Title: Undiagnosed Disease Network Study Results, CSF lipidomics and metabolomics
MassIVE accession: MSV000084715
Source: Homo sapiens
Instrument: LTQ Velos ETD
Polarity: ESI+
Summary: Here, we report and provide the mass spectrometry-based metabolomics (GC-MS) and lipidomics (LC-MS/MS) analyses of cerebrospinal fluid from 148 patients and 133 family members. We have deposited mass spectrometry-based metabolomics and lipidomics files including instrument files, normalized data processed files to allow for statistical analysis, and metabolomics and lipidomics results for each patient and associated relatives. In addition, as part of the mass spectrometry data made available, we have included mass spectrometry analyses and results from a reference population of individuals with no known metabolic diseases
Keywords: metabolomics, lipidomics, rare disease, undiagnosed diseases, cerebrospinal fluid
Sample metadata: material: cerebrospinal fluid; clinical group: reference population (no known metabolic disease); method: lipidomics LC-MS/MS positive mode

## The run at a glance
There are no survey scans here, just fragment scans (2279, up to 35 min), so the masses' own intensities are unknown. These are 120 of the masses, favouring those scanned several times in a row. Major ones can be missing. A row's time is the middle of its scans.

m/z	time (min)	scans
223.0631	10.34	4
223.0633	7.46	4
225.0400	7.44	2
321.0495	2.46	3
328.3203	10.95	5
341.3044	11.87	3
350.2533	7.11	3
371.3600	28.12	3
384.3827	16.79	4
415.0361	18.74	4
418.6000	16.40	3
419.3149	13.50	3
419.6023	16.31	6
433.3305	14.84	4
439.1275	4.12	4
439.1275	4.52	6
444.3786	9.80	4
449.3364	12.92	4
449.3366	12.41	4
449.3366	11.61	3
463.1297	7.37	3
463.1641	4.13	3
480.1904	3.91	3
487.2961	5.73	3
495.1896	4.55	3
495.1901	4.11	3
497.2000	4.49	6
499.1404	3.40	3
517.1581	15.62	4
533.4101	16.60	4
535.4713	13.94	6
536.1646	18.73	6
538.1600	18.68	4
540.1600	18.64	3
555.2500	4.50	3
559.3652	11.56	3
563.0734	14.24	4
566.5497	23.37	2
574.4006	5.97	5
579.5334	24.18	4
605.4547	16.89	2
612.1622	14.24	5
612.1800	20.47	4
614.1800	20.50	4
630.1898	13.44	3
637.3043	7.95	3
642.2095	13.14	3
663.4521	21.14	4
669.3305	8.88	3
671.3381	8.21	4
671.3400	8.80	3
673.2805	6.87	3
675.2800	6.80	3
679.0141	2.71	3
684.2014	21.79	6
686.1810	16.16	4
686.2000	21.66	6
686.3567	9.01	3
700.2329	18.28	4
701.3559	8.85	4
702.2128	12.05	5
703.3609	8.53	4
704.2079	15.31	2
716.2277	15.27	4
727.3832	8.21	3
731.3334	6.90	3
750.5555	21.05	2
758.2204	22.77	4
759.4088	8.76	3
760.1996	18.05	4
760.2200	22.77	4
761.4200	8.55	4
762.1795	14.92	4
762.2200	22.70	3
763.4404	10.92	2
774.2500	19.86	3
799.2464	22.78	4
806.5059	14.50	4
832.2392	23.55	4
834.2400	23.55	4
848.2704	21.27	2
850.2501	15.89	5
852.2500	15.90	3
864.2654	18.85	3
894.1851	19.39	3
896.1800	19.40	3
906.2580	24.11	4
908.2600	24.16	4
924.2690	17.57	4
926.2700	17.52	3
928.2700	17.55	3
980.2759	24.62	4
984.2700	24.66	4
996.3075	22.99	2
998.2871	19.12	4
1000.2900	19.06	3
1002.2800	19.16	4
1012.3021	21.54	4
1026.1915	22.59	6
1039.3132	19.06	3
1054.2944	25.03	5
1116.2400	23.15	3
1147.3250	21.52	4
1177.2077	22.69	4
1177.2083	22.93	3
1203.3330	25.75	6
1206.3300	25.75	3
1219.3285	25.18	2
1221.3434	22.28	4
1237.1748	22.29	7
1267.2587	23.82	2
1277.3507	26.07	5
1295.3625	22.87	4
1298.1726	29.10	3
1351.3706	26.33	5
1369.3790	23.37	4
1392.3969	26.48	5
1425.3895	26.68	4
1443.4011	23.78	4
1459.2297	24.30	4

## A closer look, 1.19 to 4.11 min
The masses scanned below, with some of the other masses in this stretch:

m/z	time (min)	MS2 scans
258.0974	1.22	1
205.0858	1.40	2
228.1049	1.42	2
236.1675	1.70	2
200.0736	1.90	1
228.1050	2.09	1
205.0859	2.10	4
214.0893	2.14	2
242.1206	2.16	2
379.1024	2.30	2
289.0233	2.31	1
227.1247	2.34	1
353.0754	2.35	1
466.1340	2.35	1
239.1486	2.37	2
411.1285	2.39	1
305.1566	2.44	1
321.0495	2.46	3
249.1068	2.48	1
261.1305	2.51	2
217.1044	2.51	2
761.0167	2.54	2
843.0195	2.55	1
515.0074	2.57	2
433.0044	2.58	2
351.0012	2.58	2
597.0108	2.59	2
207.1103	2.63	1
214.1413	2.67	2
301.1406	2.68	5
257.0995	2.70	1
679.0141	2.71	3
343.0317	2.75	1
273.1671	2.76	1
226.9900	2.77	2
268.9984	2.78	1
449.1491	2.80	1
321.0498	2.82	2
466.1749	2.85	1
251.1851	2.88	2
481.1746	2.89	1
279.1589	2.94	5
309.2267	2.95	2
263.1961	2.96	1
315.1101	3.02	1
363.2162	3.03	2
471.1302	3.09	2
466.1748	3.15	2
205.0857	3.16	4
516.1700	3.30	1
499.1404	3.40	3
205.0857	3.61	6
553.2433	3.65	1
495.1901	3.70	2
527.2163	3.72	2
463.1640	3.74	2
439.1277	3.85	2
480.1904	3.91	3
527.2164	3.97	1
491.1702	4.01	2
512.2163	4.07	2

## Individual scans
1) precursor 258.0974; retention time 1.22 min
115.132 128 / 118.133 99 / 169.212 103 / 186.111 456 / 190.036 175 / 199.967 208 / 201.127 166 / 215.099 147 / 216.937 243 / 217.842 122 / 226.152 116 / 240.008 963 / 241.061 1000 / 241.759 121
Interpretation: Losses from the precursor: C5H8 to 190.036. Formula: undetermined. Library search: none.

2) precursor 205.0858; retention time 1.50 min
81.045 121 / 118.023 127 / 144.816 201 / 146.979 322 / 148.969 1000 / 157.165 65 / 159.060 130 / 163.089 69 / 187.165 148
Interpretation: Best ion formula, uncertain: C12H13O3+. A better scan would help confirm this. Much of the strong signal is not assigned to this ion.

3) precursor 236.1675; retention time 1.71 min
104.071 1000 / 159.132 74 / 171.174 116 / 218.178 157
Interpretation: Fragments with one fitting formula: 104.071 C4H10NO2+. Candidate ion formulas, none certain: C11H26NO2S+ 0.34. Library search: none.

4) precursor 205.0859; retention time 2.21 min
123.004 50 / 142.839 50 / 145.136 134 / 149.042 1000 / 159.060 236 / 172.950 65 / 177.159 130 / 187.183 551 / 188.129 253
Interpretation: Best ion formula, uncertain: C12H13O3+. A better scan would help confirm this. Much of the strong signal is not assigned to this ion.

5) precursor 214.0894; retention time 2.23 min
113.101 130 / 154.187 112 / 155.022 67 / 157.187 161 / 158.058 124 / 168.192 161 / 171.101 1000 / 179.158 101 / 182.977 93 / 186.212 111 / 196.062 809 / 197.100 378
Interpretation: Best ion formula, uncertain: C10H16NO2S+. A better scan would help confirm this. Much of the strong signal is not assigned to this ion.

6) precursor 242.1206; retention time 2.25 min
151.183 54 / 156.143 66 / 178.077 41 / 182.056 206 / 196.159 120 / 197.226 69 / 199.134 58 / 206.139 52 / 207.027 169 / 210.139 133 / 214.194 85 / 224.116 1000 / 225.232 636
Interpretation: Best ion formula, uncertain: C12H20NO2S+. A better scan would help confirm this. Much of the strong signal is not assigned to this ion.

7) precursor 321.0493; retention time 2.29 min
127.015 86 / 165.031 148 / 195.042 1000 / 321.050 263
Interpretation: Candidate ion formulas, none certain: C15H8F3N2O3+ 0.76; C8H19O9P2+ 0.14. If right, neutral C15H7F3N2O3, [M+H]+. Under C15H8F3N2O3+: fragment formulas: 195.042 C11H6F3+, 165.031 C7H5N2O3+, 127.015 C4H3N2O3+. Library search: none.

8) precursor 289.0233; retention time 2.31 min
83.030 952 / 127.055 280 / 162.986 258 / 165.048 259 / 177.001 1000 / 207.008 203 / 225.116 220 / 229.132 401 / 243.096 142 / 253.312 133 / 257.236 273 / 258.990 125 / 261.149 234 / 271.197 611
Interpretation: The ion is C7H15O8P2+. A better scan would help confirm this. Much of the strong signal is not assigned to this ion.

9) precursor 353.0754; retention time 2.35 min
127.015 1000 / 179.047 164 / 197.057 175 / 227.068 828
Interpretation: Ion C9H23O10P2+, likely [M+H]+ of C9H22O10P2; structure open. Confidence 0.83.
Annotated peaks:
- m/z 127.015 C2H8O4P+
- m/z 179.047 C6H12O4P+
- m/z 197.057 C6H14O5P+ loss of C3H9O5P
- m/z 227.068 C7H16O6P+ loss of C2H7O4P
Candidates for C9H22O10P2 [M+H]+, with the chance of each:
- COP(=O)(OC)OCC(CO)(CO)COP(=O)(OC)OC (in silico) (18%)
- none of these (82%)

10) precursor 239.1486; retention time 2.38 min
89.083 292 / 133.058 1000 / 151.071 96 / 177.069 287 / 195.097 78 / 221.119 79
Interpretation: Best ion formula, uncertain: C10H23O6+. A better scan would help confirm this. Much of the strong signal is not assigned to this ion.

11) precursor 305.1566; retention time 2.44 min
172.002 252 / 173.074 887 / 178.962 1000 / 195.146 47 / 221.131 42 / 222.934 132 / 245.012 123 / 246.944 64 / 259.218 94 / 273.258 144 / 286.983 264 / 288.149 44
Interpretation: The ion is C12H26NaO7+. This ion alone may not settle the call.

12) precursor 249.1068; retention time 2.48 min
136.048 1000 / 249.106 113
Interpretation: Best ion formula, uncertain: C8H14N6NaO2+. A better scan would help confirm this. Confidence 0.87.
Annotated peaks:
- m/z 136.048 C4H7N3NaO+ loss of C4H7N3O
- m/z 249.106 precursor

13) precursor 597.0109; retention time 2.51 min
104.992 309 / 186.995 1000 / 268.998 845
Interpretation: Probably not a sample metabolite as such: salt cluster ion, C14H21O14Na8+. Confidence 0.94.

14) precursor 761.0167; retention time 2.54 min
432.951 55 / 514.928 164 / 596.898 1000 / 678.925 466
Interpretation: Probably not a sample metabolite as such: salt cluster ion, C18H27O18Na10+. A better scan would help confirm this. Confidence 0.84.

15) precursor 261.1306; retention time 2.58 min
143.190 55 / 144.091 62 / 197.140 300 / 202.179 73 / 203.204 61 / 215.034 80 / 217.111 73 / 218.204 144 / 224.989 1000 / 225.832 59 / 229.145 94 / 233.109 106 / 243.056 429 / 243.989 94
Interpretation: The ion is C10H22NaO6+. This ion alone may not settle the call. Much of the strong signal is not assigned to this ion.

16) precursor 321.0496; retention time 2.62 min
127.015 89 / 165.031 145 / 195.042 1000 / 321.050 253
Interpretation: Candidate ion formulas, none certain: C8H19O9P2+ 0.28. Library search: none.

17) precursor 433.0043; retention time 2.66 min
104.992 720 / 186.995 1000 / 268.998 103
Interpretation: Probably not a sample metabolite as such: salt cluster ion, C10H15O10Na6+. Confidence 0.87.

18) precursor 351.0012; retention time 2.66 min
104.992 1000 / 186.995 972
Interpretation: Probably not a sample metabolite as such: salt cluster ion, C8H12O8Na5+. Confidence 0.97.

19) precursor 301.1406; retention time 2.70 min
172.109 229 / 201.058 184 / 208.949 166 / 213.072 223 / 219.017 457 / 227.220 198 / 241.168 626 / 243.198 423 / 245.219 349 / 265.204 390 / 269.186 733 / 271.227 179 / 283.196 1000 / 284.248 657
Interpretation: The ion is C16H22NaO4+. A better scan would help confirm this.

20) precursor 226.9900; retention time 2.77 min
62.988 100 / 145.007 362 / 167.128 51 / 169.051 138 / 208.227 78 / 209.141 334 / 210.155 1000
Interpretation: Probably not a sample metabolite as such: salt cluster ion, C4H7O5Na4+. A better scan would help confirm this. Confidence 0.94.

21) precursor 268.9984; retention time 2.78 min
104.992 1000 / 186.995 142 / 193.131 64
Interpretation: Probably not a sample metabolite as such: salt cluster ion, C6H9O6Na4+. A better scan would help confirm this. Confidence 0.95.

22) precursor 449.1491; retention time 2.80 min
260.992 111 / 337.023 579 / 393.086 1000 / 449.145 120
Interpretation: Losses from the precursor: C4H8 to 393.086. Candidate ion formulas, none certain: C20H25N4O6S+ 0.13. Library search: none.

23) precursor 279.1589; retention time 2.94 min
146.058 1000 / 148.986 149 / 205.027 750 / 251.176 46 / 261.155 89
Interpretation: Ion C16H23O4+, likely [M+H]+ of C16H22O4; structure open. A better scan would help confirm this. Confidence 0.92.
Candidates for C16H22O4 [M+H]+, with the chance of each:
- Dibutyl phthalate, CCCCOC(=O)c1ccccc1C(=O)OCCCC (26%)
- Octyl hydrogen phthalate, CCCCCCCCOC(=O)c1ccccc1C(=O)O (3%)
- none of these (71%)

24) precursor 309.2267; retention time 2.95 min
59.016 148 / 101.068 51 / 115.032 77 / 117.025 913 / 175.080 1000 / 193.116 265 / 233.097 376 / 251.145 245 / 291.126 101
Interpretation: The ion is C15H33O6+. A better scan would help confirm this. Much of the strong signal is not assigned to this ion.

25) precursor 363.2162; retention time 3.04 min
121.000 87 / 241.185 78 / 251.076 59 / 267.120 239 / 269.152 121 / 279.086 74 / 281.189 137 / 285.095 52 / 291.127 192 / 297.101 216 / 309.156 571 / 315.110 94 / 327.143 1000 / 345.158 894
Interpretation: The ion is C21H31O5+. A better scan would help confirm this. Much of the strong signal is not assigned to this ion.

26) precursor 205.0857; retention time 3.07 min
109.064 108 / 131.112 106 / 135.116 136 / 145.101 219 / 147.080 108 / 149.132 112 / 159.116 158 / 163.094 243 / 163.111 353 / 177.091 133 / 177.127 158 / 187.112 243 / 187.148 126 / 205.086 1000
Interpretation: Best ion formula, uncertain: C12H13O3+. A better scan would help confirm this.

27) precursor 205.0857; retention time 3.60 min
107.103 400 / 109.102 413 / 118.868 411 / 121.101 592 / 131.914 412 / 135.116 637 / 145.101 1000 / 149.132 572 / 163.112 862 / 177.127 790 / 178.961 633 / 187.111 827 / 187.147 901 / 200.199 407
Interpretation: Best ion formula, uncertain: C12H13O3+. A better scan would help confirm this.

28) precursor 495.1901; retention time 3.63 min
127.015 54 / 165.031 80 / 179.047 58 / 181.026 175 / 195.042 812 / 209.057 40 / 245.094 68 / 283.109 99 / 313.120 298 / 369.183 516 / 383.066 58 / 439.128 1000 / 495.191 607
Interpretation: Losses from the precursor: C4H8 to 439.128. Candidate ion formulas, none certain: C21H37O9P2+ 0.12. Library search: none.

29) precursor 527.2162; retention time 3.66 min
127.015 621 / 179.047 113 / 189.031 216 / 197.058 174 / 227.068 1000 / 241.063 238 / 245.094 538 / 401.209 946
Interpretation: Ion C22H41O10P2+, likely [M+H]+ of C22H40O10P2; structure open. Confidence 0.81.
Annotated peaks:
- m/z 127.015 C2H8O4P+
- m/z 179.047 C6H12O4P+
- m/z 189.031 C7H10O4P+
- m/z 197.058 C6H14O5P+
- m/z 227.068 C7H16O6P+
- m/z 241.063 C11H14O4P+
- m/z 245.094 C11H18O4P+
- m/z 401.209 C20H34O6P+ loss of C2H7O4P
Candidates for C22H40O10P2 [M+H]+, with the chance of each:
- COP(=O)(OC)OCC(CO)(CO)COP(=O)(OC)Oc1ccc(C(C)(C)C)cc1C(C)(C)C (in silico) (14%)
- none of these (86%)

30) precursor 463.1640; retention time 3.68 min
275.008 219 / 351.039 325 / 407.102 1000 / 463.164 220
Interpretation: Losses from the precursor: C4H8 to 407.102. Candidate ion formulas, none certain: C21H27N4O6S+ 0.15. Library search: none.

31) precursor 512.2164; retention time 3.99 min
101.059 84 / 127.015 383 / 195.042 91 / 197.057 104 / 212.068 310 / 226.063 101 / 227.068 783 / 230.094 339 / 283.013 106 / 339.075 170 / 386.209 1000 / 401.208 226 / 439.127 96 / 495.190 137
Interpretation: Losses from the precursor: NH3 to 495.190. Candidate ion formulas, none certain: C21H40NO9P2+ 0.26; C30H30N3O5+ 0.11. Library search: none.

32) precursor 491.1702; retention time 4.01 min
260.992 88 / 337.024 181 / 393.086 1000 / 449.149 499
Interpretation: Candidate ion formulas, none certain: C20H31N2O10S+ 0.15. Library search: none.

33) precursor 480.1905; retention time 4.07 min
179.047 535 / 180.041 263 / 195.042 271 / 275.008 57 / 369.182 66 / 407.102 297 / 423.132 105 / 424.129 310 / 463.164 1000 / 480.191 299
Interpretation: Losses from the precursor: NH3 to 463.164, C4H8 to 424.129. Candidate ion formulas, none certain: C29H26N3O4+ 0.34. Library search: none.

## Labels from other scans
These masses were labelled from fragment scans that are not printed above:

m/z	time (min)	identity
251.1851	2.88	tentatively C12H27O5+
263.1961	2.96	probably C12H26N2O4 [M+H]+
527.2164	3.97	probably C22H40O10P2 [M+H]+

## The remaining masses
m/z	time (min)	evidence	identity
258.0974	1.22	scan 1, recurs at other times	no label (perhaps background, or a peak's tail)
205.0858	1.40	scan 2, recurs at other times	tentatively C12H13O3+ (the spectrum may be mixed) (perhaps background, or a peak's tail)
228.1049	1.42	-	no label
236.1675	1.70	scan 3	no label
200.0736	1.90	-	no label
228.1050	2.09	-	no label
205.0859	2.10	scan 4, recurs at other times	tentatively C12H13O3+ (the spectrum may be mixed) (perhaps background, or a peak's tail)
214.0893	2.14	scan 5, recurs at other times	tentatively C10H16NO2S+ (the spectrum may be mixed) (perhaps background, or a peak's tail)
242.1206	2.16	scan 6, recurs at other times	tentatively C12H20NO2S+ (the spectrum may be mixed) (perhaps background, or a peak's tail)
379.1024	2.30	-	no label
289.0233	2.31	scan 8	probably C7H15O8P2+ (the spectrum may be mixed)
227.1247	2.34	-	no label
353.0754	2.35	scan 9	probably C9H22O10P2 [M+H]+
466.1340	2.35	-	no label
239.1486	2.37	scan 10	tentatively C10H23O6+ (the spectrum may be mixed)
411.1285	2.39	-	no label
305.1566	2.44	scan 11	probably C12H26NaO7+
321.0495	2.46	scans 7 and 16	no label
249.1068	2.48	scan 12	tentatively C8H14N6NaO2+
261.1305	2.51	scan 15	probably C10H22NaO6+ (the spectrum may be mixed)
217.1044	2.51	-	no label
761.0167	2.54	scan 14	probably a salt cluster ion
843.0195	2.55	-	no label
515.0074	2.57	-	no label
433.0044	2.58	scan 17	probably a salt cluster ion
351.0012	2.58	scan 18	probably a salt cluster ion
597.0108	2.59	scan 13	probably a salt cluster ion
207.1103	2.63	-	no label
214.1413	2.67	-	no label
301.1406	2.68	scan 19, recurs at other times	probably C16H22NaO4+ (perhaps background, or a peak's tail)
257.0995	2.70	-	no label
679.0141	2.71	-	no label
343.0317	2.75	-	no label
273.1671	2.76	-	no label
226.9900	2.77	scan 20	probably a salt cluster ion
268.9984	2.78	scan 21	probably a salt cluster ion
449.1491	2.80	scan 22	no label
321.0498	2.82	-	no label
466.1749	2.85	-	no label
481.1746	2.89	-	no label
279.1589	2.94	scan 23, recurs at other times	probably C16H22O4 [M+H]+ (perhaps background, or a peak's tail)
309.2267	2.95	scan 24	probably C15H33O6+ (the spectrum may be mixed)
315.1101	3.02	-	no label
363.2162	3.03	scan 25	probably C21H31O5+ (the spectrum may be mixed)
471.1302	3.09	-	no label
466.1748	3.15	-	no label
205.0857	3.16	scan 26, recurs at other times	tentatively C12H13O3+ (perhaps background, or a peak's tail)
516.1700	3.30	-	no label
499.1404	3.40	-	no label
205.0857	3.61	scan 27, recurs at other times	tentatively C12H13O3+ (perhaps background, or a peak's tail)
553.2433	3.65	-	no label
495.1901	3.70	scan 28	no label
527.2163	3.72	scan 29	probably C22H40O10P2 [M+H]+
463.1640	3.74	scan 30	no label
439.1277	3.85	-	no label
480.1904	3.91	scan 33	no label
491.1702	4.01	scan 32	no label
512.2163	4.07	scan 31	no label